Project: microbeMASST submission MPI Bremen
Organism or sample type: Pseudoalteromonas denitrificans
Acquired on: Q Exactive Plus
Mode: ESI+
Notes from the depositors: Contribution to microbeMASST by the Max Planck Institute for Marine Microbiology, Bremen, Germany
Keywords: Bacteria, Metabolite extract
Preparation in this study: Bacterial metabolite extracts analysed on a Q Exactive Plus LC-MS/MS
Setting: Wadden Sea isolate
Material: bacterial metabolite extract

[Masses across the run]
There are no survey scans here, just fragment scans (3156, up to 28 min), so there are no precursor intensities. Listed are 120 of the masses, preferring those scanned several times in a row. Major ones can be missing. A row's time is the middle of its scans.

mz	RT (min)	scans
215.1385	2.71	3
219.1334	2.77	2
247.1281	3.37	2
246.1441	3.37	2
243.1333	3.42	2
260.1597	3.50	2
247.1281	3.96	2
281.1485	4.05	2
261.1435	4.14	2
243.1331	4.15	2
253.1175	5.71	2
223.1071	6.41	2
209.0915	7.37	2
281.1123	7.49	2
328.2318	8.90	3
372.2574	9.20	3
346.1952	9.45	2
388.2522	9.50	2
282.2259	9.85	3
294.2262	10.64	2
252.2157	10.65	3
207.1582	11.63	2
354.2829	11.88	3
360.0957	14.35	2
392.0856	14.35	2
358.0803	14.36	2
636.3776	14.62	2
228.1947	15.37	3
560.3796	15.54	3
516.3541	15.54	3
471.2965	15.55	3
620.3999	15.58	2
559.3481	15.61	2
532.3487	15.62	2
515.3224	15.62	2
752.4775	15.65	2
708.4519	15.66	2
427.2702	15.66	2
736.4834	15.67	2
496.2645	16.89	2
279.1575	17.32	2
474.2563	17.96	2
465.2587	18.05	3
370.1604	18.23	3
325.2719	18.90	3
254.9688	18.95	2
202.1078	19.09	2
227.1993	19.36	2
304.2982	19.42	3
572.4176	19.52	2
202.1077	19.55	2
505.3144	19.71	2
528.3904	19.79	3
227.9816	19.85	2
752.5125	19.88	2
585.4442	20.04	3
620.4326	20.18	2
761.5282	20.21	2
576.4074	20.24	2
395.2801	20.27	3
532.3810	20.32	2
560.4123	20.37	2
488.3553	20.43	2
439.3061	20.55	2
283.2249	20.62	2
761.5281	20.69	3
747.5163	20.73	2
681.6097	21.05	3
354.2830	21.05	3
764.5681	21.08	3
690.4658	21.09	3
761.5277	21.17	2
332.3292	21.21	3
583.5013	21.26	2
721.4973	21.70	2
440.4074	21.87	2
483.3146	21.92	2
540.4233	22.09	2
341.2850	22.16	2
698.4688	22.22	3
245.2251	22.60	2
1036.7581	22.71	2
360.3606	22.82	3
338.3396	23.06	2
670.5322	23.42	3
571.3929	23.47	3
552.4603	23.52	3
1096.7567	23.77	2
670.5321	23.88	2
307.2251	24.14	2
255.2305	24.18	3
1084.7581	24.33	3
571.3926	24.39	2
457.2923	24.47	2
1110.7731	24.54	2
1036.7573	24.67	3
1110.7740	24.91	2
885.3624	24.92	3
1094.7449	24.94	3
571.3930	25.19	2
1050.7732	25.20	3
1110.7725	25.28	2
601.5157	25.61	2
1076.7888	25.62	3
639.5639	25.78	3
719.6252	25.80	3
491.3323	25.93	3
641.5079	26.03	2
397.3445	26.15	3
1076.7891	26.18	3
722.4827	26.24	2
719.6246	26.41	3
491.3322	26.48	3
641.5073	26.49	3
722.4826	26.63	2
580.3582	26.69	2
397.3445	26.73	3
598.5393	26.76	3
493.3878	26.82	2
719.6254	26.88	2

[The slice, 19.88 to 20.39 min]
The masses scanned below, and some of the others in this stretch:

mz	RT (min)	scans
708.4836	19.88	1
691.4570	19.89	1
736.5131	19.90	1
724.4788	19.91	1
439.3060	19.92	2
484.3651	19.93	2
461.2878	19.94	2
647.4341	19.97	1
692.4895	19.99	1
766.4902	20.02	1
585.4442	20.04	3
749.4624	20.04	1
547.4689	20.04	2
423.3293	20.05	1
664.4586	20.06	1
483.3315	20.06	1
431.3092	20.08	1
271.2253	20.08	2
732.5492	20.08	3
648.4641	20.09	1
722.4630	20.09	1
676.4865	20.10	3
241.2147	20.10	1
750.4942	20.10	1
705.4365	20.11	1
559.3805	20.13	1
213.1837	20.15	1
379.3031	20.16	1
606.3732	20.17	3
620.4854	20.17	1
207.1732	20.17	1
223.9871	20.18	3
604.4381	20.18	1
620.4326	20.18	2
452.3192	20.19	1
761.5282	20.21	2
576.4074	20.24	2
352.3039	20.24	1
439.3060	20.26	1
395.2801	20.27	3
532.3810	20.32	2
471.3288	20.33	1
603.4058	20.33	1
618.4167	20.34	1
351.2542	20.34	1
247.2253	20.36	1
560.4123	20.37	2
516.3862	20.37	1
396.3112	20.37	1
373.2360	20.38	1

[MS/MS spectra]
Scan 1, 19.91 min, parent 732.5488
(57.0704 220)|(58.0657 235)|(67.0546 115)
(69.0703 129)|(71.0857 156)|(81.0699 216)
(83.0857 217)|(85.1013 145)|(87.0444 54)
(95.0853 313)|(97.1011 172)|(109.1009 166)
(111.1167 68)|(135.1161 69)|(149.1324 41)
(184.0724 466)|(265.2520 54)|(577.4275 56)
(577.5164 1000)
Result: Likely formula C40H78NO8P ([M+H]+, ion C40H79NO8P+).
Assigned peaks:
  57.0704 = C4H9+
  58.0657 = C3H8N+
  67.0546 = C5H7+
  69.0703 = C5H9+
  71.0857 = C5H11+
  81.0699 = C6H9+
  83.0857 = C6H11+
  85.1013 = C6H13+
  87.0444 = C4H7O2+
  95.0853 = C7H11+
  97.1011 = C7H13+
  109.1009 = C8H13+
  111.1167 = C8H15+
  135.1161 = C10H15+
  149.1324 = C11H17+
  184.0724 = C5H15NO4P+
  265.2520 = C18H33O+
  577.5164 = C37H69O4+
Possible structures for C40H78NO8P [M+H]+ (probability):
  0.19 PE-NMe(18:0/16:1(9Z)), CCCCCCC=CCCCCCCCC(=O)OC(COC(=O)CCCCCCCCCCCCCCCCC)COP(=O)(O)OCCNC
  0.16 PE-NMe(16:1(9Z)/18:0), CCCCCCC=CCCCCCCCC(=O)OCC(COP(=O)(O)OCCNC)OC(=O)CCCCCCCCCCCCCCCCC
  0.65 not listed

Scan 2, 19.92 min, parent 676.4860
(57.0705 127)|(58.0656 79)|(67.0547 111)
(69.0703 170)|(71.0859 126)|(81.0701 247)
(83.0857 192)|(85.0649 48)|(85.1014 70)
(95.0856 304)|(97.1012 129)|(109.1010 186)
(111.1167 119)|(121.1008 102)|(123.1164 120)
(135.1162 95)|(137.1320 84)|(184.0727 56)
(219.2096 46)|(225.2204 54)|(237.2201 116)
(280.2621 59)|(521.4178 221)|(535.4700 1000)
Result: Composition C36H71NO8P+; not identified further.
Assigned peaks:
  57.0705 = C4H9+
  58.0656 = C3H8N+
  67.0547 = C5H7+
  69.0703 = C5H9+
  71.0859 = C5H11+
  81.0701 = C6H9+
  83.0857 = C6H11+
  85.0649 = C5H9O+
  85.1014 = C6H13+
  95.0856 = C7H11+
  97.1012 = C7H13+
  109.1010 = C8H13+
  111.1167 = C8H15+
  121.1008 = C9H13+
  123.1164 = C9H15+
  135.1162 = C10H15+
  137.1320 = C10H17+
  184.0727 = C5H15NO4P+
  219.2096 = C16H27+
  225.2204 = C15H29O+
  237.2201 = C16H29O+
  280.2621 = C18H34NO+
  521.4178 = C32H57O5+
  535.4700 = C34H63O4+

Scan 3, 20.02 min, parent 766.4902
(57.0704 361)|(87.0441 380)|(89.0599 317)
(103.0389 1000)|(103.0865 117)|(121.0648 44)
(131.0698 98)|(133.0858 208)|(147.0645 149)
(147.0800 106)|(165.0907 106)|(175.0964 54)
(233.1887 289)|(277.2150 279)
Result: Likely formula C38H68O14 ([M+NH4]+, ion C38H72NO14+). Class: Benzene and substituted derivatives.
Assigned peaks:
  57.0704 = C4H9+
  87.0441 = C4H7O2+
  89.0599 = C4H9O2+
  103.0389 = C4H7O3+
  121.0648 = C8H9O+
  131.0698 = C6H11O3+
  133.0858 = C6H13O3+
  147.0645 = C6H11O4+
  147.0800 = C10H11O+
  165.0907 = C10H13O2+
  175.0964 = C8H15O4+
  233.1887 = C16H25O+
  277.2150 = C18H29O2+
Possible structures for C38H68O14 [M+NH4]+ (probability):
  0.16 CCCCCCCCc1ccc(OCCOCCOCCOCCOCCOCCOCCOCCOCCOCCOCCOCC(=O)O)cc1
  0.16 CC(C)(C)CC(C)(C)c1ccc(OCCOCCOCCOCCOCCOCCOCCOCCOCCOCCOCCOCC(=O)O)cc1 (in silico)
  0.68 not listed

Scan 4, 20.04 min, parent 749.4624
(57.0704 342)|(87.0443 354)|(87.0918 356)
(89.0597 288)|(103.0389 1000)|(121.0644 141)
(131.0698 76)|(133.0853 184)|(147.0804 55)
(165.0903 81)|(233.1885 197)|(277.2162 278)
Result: Elutes with scan 3, and together they fit one molecule, C38H68O14, as [M+NH4]+ there and [M+H]+ here. The ion is then C38H69O14+.
Assigned peaks:
  57.0704 = C4H9+
  87.0443 = C4H7O2+
  89.0597 = C4H9O2+
  103.0389 = C4H7O3+
  121.0644 = C8H9O+
  131.0698 = C6H11O3+
  133.0853 = C6H13O3+
  147.0804 = C10H11O+
  165.0903 = C10H13O2+
  233.1885 = C16H25O+
  277.2162 = C18H29O2+

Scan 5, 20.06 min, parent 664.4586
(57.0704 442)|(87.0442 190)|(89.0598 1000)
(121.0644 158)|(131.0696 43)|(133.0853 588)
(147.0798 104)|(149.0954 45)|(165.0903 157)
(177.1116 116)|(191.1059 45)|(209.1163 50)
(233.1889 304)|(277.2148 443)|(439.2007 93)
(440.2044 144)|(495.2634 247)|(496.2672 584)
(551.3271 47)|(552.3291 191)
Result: [M+NH4]+ of C34H62O11; best candidate, uncertain: Oxtoxynol-10, CC(C)(C)CC(C)(C)c1ccc(OCCOCCOCCOCCOCCOCCOCCOCCOCCOCCO)cc1.
Assigned peaks:
  57.0704 = C4H9+
  87.0442 = C4H7O2+
  89.0598 = C4H9O2+
  121.0644 = C8H9O+
  131.0696 = C6H11O3+
  133.0853 = C6H13O3+
  147.0798 = C10H11O+
  149.0954 = C10H13O+
  165.0903 = C10H13O2+
  177.1116 = C8H17O4+
  191.1059 = C12H15O2+
  209.1163 = C12H17O3+
  233.1889 = C16H25O+
  277.2148 = C18H29O2+
Possible structures for C34H62O11 [M+NH4]+ (probability):
  0.54 Oxtoxynol-10, CC(C)(C)CC(C)(C)c1ccc(OCCOCCOCCOCCOCCOCCOCCOCCOCCOCCO)cc1
  0.03 CCCCCCCCc1ccccc1OCCOCCOCCOCCOCCOCCOCCOCCOCCOCCO
  0.03 CCCCCC(C)(C)c1ccc(OCCOCCOCCOCCOCCOCCOCCOCCOCCOCCO)cc1
  0.40 not listed

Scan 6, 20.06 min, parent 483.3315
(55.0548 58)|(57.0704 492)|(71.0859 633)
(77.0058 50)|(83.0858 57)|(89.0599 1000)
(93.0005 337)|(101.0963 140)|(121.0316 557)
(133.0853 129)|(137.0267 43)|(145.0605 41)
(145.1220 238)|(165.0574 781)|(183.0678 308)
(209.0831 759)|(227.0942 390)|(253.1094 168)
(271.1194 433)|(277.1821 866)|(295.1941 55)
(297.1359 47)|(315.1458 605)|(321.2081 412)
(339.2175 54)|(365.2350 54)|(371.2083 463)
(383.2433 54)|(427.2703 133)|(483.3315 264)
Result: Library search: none. No confident formula. Precursor loses C4H8 to 427.2703. Low-mass fragments fit 145.1220 C8H17O2+, 101.0963 C6H13O+, 89.0599 C4H9O2+, 83.0858 C6H11+, 71.0859 C5H11+, 57.0704 C4H9+, 55.0548 C4H7+.

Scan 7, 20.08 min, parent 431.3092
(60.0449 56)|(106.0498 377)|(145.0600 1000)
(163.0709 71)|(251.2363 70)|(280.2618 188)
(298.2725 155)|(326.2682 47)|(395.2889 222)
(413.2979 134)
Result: Likely formula C22H42N2O6 ([M+H]+, ion C22H43N2O6+). Class: Carboxylic acids and derivatives.
Assigned peaks:
  60.0449 = C2H6NO+
  106.0498 = C3H8NO3+
  145.0600 = C5H9N2O3+
  163.0709 = C5H11N2O4+
  251.2363 = C17H31O+
  280.2618 = C18H34NO+
  298.2725 = C18H36NO2+
  326.2682 = C19H36NO3+
  395.2889 = C22H39N2O4+ loss of 2 H2O

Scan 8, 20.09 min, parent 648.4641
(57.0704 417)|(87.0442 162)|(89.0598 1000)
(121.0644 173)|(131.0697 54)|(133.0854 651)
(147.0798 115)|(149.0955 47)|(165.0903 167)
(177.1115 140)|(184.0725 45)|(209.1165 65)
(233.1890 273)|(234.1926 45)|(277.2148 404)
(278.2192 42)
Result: Likely formula C34H62O10 ([M+NH4]+, ion C34H66NO10+).
Assigned peaks:
  57.0704 = C4H9+
  87.0442 = C4H7O2+
  121.0644 = C8H9O+
  131.0697 = C6H11O3+
  147.0798 = C10H11O+
  149.0955 = C10H13O+
  165.0903 = C10H13O2+
  209.1165 = C12H17O3+
  233.1890 = C16H25O+
  277.2148 = C18H29O2+
Possible structures for C34H62O10 [M+NH4]+ (probability):
  0.19 CCOCCOCCOCCOCCOCCOCCOCCOCCOCCOc1ccc(C(C)(C)CC(C)(C)C)cc1 (in silico)
  0.81 not listed

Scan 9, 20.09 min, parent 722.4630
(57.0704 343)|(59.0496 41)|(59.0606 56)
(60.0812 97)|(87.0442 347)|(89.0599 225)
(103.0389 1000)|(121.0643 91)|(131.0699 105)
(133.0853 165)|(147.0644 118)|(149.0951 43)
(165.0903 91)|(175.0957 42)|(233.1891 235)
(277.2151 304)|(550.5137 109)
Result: Likely formula C36H64O13 ([M+NH4]+, ion C36H68NO13+).
Assigned peaks:
  57.0704 = C4H9+
  59.0496 = C3H7O+
  87.0442 = C4H7O2+
  89.0599 = C4H9O2+
  103.0389 = C4H7O3+
  121.0643 = C8H9O+
  131.0699 = C6H11O3+
  133.0853 = C6H13O3+
  147.0644 = C6H11O4+
  149.0951 = C10H13O+
  165.0903 = C10H13O2+
  175.0957 = C8H15O4+
  233.1891 = C16H25O+
  277.2151 = C18H29O2+
Possible structures for C36H64O13 [M+NH4]+ (probability):
  0.49 CC(C)(C)CC(C)(C)c1ccc(OCCOCCOCCOCCOCCOCCOCCOCCOCCOCCOCC(=O)O)cc1
  0.27 CCCCCCCCc1ccc(OCCOCCOCCOCCOCCOCCOCCOCCOCCOCCOCC(=O)O)cc1
  0.24 not listed

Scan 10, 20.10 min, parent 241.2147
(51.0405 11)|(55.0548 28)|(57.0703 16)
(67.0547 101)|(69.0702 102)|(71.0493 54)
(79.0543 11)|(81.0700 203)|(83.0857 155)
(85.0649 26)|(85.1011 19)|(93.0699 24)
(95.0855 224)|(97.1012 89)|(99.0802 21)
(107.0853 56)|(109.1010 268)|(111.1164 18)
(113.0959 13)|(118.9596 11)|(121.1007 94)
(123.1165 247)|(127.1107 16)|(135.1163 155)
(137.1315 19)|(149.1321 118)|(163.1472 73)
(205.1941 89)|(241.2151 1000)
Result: Composition C15H29O2+; not identified further.
Assigned peaks:
  55.0548 = C4H7+
  57.0703 = C4H9+
  67.0547 = C5H7+
  69.0702 = C5H9+
  71.0493 = C4H7O+
  79.0543 = C6H7+
  81.0700 = C6H9+
  83.0857 = C6H11+
  85.0649 = C5H9O+
  85.1011 = C6H13+
  93.0699 = C7H9+
  95.0855 = C7H11+
  97.1012 = C7H13+
  99.0802 = C6H11O+
  107.0853 = C8H11+
  109.1010 = C8H13+
  111.1164 = C8H15+
  113.0959 = C7H13O+
  121.1007 = C9H13+
  123.1165 = C9H15+
  127.1107 = C8H15O+
  137.1315 = C10H17+
  163.1472 = C12H19+
  205.1941 = C15H25+ loss of 2 H2O
  241.2151 = C15H29O2+ precursor

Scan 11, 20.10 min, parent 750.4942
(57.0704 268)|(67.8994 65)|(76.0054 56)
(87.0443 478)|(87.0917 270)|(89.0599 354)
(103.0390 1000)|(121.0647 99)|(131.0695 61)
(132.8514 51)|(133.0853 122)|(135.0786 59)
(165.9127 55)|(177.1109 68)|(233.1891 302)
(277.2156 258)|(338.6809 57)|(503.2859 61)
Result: Likely formula C38H68O13 ([M+NH4]+, ion C38H72NO13+).
Assigned peaks:
  57.0704 = C4H9+
  87.0443 = C4H7O2+
  89.0599 = C4H9O2+
  103.0390 = C4H7O3+
  121.0647 = C8H9O+
  131.0695 = C6H11O3+
  133.0853 = C6H13O3+
  177.1109 = C8H17O4+
  233.1891 = C16H25O+
  277.2156 = C18H29O2+
  503.2859 = C25H43O10+

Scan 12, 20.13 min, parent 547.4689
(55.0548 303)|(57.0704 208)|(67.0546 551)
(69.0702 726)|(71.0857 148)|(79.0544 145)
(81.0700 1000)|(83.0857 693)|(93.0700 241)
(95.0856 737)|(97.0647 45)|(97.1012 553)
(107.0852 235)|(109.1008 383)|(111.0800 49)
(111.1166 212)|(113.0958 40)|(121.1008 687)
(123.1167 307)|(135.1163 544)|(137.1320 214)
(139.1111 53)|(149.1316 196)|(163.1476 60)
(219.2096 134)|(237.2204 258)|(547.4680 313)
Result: Composition C35H63O4+; not identified further.
Assigned peaks:
  55.0548 = C4H7+
  57.0704 = C4H9+
  67.0546 = C5H7+
  69.0702 = C5H9+
  71.0857 = C5H11+
  79.0544 = C6H7+
  81.0700 = C6H9+
  83.0857 = C6H11+
  93.0700 = C7H9+
  95.0856 = C7H11+
  97.0647 = C6H9O+
  97.1012 = C7H13+
  107.0852 = C8H11+
  109.1008 = C8H13+
  111.0800 = C7H11O+
  111.1166 = C8H15+
  113.0958 = C7H13O+
  121.1008 = C9H13+
  123.1167 = C9H15+
  135.1163 = C10H15+
  137.1320 = C10H17+
  139.1111 = C9H15O+
  149.1316 = C11H17+
  163.1476 = C12H19+
  219.2096 = C16H27+
  237.2204 = C16H29O+
  547.4680 = C35H63O4+ precursor

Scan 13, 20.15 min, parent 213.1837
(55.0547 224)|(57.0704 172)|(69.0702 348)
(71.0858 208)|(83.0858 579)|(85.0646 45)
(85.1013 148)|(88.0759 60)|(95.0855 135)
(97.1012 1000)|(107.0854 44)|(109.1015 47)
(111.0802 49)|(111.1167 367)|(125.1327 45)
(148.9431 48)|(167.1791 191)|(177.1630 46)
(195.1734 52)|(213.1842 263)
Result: Composition C13H25O2+; not identified further.
Assigned peaks:
  55.0547 = C4H7+
  57.0704 = C4H9+
  69.0702 = C5H9+
  71.0858 = C5H11+
  83.0858 = C6H11+
  85.0646 = C5H9O+
  85.1013 = C6H13+
  95.0855 = C7H11+
  97.1012 = C7H13+
  107.0854 = C8H11+
  109.1015 = C8H13+
  111.0802 = C7H11O+
  111.1167 = C8H15+
  125.1327 = C9H17+ loss of C4H8O2
  167.1791 = C12H23+ loss of CH2O2
  177.1630 = C13H21+ loss of 2 H2O
  195.1734 = C13H23O+ loss of H2O
  213.1842 = C13H25O2+ precursor

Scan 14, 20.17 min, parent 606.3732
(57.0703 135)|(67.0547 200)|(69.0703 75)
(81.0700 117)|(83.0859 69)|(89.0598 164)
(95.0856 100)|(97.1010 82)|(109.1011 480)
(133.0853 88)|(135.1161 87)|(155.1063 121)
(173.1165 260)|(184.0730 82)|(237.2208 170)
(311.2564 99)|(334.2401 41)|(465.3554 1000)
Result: Composition C30H57NO9P+; not identified further.
Assigned peaks:
  57.0703 = C4H9+
  67.0547 = C5H7+
  69.0703 = C5H9+
  81.0700 = C6H9+
  83.0859 = C6H11+
  89.0598 = C4H9O2+
  95.0856 = C7H11+
  97.1010 = C7H13+
  109.1011 = C8H13+
  133.0853 = C6H13O3+
  135.1161 = C10H15+
  155.1063 = C9H15O2+
  173.1165 = C9H17O3+
  184.0730 = C5H15NO4P+
  237.2208 = C16H29O+
  311.2564 = C19H35O3+
  465.3554 = C28H49O5+

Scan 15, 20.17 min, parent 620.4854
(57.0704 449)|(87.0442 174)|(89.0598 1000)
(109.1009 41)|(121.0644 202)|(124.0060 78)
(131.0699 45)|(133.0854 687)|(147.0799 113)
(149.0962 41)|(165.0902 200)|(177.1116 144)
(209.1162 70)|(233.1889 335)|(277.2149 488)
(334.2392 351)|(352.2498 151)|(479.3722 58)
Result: Tentative composition C34H70NO6S+. This scan alone may not settle the call.
Assigned peaks:
  57.0704 = C4H9+
  87.0442 = C4H7O2+
  109.1009 = C8H13+
  121.0644 = C8H9O+
  124.0060 = C2H6NO3S+
  131.0699 = C6H11O3+
  147.0799 = C10H11O+
  149.0962 = C10H13O+
  165.0902 = C10H13O2+
  209.1162 = C12H17O3+
  233.1889 = C16H25O+
  277.2149 = C18H29O2+
  334.2392 = C17H36NO3S+
  352.2498 = C17H38NO4S+
Possible structures for C34H69NO6S [M+H]+ (probability):
  0.34 Sulfobacin A, CC(C)CCCCCCCCCCCC(O)CC(=O)NC(CS(=O)(=O)O)C(O)CCCCCCCCCCCC(C)C
  0.06 CCCCCCCCCCCCCCCC(O)C(=O)NC(CS(=O)(=O)O)C(O)CCCCCCCCCCCCCC
  0.60 not listed

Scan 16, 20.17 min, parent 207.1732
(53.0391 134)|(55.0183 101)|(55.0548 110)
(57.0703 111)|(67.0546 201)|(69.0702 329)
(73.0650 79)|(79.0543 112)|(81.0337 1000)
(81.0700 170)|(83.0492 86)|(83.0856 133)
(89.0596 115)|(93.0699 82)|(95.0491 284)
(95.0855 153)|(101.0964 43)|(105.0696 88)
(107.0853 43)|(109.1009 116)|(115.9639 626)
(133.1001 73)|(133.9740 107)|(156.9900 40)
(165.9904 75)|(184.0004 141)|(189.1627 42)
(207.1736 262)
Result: Composition C14H23O+; not identified further.
Assigned peaks:
  53.0391 = C4H5+
  55.0183 = C3H3O+
  55.0548 = C4H7+
  57.0703 = C4H9+
  67.0546 = C5H7+
  69.0702 = C5H9+
  73.0650 = C4H9O+
  79.0543 = C6H7+
  81.0337 = C5H5O+
  81.0700 = C6H9+
  83.0492 = C5H7O+
  83.0856 = C6H11+
  93.0699 = C7H9+
  95.0491 = C6H7O+
  95.0855 = C7H11+
  101.0964 = C6H13O+
  105.0696 = C8H9+
  107.0853 = C8H11+
  109.1009 = C8H13+ loss of C6H10O
  133.1001 = C10H13+ loss of C4H10O
  189.1627 = C14H21+ loss of H2O
  207.1736 = C14H23O+ precursor

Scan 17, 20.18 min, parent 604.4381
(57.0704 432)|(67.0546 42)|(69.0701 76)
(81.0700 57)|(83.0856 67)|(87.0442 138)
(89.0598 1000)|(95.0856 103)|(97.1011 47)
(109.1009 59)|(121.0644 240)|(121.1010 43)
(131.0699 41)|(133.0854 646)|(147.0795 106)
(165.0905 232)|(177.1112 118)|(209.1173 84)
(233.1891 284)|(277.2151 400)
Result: Likely formula C32H58O9 ([M+NH4]+, ion C32H62NO9+).
Assigned peaks:
  57.0704 = C4H9+
  67.0546 = C5H7+
  69.0701 = C5H9+
  81.0700 = C6H9+
  83.0856 = C6H11+
  87.0442 = C4H7O2+
  95.0856 = C7H11+
  97.1011 = C7H13+
  109.1009 = C8H13+
  121.0644 = C8H9O+
  121.1010 = C9H13+
  131.0699 = C6H11O3+
  147.0795 = C10H11O+
  165.0905 = C10H13O2+
  209.1173 = C12H17O3+
  233.1891 = C16H25O+
  277.2151 = C18H29O2+
Possible structures for C32H58O9 [M+NH4]+ (probability):
  0.18 CCOCCOCCOCCOCCOCCOCCOCCOCCOc1ccc(C(C)(C)CC(C)(C)C)cc1 (in silico)
  0.82 not listed

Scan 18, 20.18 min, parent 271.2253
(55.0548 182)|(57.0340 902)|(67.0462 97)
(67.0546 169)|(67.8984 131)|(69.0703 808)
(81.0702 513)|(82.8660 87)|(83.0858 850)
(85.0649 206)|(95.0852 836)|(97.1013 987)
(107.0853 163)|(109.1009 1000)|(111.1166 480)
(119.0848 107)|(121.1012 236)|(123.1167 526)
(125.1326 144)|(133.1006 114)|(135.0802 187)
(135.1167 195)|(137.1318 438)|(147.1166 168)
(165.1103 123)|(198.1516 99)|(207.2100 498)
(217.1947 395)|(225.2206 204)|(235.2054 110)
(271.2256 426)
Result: Likely formula C16H30O3 ([M+H]+, ion C16H31O3+).
Assigned peaks:
  55.0548 = C4H7+
  57.0340 = C3H5O+
  67.0546 = C5H7+
  69.0703 = C5H9+
  81.0702 = C6H9+
  83.0858 = C6H11+
  85.0649 = C5H9O+
  95.0852 = C7H11+
  97.1013 = C7H13+
  107.0853 = C8H11+
  109.1009 = C8H13+
  111.1166 = C8H15+
  119.0848 = C9H11+
  121.1012 = C9H13+
  123.1167 = C9H15+
  125.1326 = C9H17+
  133.1006 = C10H13+
  135.0802 = C9H11O+
  135.1167 = C10H15+
  137.1318 = C10H17+
  147.1166 = C11H15+
  207.2100 = C15H27+ loss of CH2O2 + H2O
  217.1947 = C16H25+ loss of 3 H2O
  225.2206 = C15H29O+ loss of CH2O2
  235.2054 = C16H27O+ loss of 2 H2O
  271.2256 = C16H31O3+ precursor

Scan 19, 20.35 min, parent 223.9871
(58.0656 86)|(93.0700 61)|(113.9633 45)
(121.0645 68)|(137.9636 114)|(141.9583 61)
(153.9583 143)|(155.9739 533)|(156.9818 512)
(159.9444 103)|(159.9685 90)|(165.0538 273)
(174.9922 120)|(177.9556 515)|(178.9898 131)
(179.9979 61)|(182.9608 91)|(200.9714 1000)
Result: Likely inorganic or metal-containing ion.

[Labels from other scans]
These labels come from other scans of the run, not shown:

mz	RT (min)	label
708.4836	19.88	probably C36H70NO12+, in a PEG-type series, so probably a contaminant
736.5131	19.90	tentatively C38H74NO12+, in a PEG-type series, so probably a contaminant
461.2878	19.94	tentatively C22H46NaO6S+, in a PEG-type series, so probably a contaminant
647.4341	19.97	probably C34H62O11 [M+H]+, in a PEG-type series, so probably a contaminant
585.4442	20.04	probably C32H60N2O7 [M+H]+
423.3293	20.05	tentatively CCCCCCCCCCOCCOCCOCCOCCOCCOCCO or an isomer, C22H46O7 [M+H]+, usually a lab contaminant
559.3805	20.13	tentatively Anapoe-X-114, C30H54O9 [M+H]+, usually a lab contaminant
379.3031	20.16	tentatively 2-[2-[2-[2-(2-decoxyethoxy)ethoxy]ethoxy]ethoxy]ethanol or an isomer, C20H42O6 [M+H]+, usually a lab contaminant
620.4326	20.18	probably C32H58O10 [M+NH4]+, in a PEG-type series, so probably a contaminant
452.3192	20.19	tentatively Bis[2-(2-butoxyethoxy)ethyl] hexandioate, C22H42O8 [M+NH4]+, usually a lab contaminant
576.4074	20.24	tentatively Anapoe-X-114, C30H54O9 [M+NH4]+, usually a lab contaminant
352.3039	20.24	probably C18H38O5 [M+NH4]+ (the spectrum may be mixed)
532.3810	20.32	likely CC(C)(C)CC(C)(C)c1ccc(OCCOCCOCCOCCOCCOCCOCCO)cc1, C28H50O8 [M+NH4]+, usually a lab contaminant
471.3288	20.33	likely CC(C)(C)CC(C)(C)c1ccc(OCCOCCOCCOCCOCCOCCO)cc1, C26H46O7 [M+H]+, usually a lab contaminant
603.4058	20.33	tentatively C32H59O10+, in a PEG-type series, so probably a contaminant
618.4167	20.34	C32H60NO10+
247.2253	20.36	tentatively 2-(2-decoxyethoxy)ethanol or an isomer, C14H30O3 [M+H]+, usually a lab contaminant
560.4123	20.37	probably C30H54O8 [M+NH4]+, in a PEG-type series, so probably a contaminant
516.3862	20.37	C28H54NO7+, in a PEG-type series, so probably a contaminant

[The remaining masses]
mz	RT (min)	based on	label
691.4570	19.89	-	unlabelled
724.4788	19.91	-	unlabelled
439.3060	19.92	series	probably an ethoxylated polymer, one of a series 44.026 Da apart in neutral mass
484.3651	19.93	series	probably an ethoxylated polymer, one of a series 44.026 Da apart in neutral mass
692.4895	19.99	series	probably an ethoxylated polymer, one of a series 44.026 Da apart in neutral mass
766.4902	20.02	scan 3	probably C38H68O14 [M+NH4]+
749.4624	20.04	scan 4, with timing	probably [M+H]+ of the molecule that gives 766.4902 (C38H68O14)
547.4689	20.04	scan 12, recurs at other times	C35H63O4+ (perhaps background, or a peak's tail)
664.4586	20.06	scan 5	tentatively Oxtoxynol-10, C34H62O11 [M+NH4]+, usually a lab contaminant
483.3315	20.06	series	probably an ethoxylated polymer, one of a series 44.026 Da apart in neutral mass
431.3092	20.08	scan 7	probably C22H42N2O6 [M+H]+
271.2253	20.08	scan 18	probably C16H30O3 [M+H]+
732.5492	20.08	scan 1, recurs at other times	probably C40H78NO8P [M+H]+ (perhaps background, or a peak's tail)
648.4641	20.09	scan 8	probably C34H62O10 [M+NH4]+, in a PEG-type series, so probably a contaminant
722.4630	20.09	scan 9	probably C36H64O13 [M+NH4]+
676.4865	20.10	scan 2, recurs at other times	C36H71NO8P+ (perhaps background, or a peak's tail)
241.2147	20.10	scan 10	C15H29O2+
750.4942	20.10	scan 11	probably C38H68O13 [M+NH4]+
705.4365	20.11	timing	probably [M+H]+ of the molecule that gives 722.4630 (C36H64O13)
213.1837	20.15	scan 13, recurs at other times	C13H25O2+ (perhaps background, or a peak's tail)
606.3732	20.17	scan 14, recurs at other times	C30H57NO9P+ (perhaps background, or a peak's tail)
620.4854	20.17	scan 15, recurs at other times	tentatively C34H70NO6S+ (perhaps background, or a peak's tail)
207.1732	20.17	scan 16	C14H23O+
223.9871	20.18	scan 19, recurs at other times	probably an inorganic or metal-containing ion (perhaps background, or a peak's tail)
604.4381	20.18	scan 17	probably C32H58O9 [M+NH4]+, in a PEG-type series, so probably a contaminant
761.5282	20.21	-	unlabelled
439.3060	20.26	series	probably an ethoxylated polymer, one of a series 44.026 Da apart in neutral mass
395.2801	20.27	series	probably an ethoxylated polymer, one of a series 44.026 Da apart in neutral mass
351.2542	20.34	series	probably an ethoxylated polymer, one of a series 44.026 Da apart in neutral mass
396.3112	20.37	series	probably an ethoxylated polymer, one of a series 44.026 Da apart in neutral mass
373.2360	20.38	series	probably an ethoxylated polymer, one of a series 44.026 Da apart in neutral mass

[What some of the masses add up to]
- At 20.02 min, 2 masses probably come from one molecule, C38H68O14: 766.4902 [M+NH4]+ and 749.4624 [M+H]+.
- At 20.09 min, 2 masses probably come from one molecule, C36H64O13: 722.4630 [M+NH4]+ and 705.4365 [M+H]+.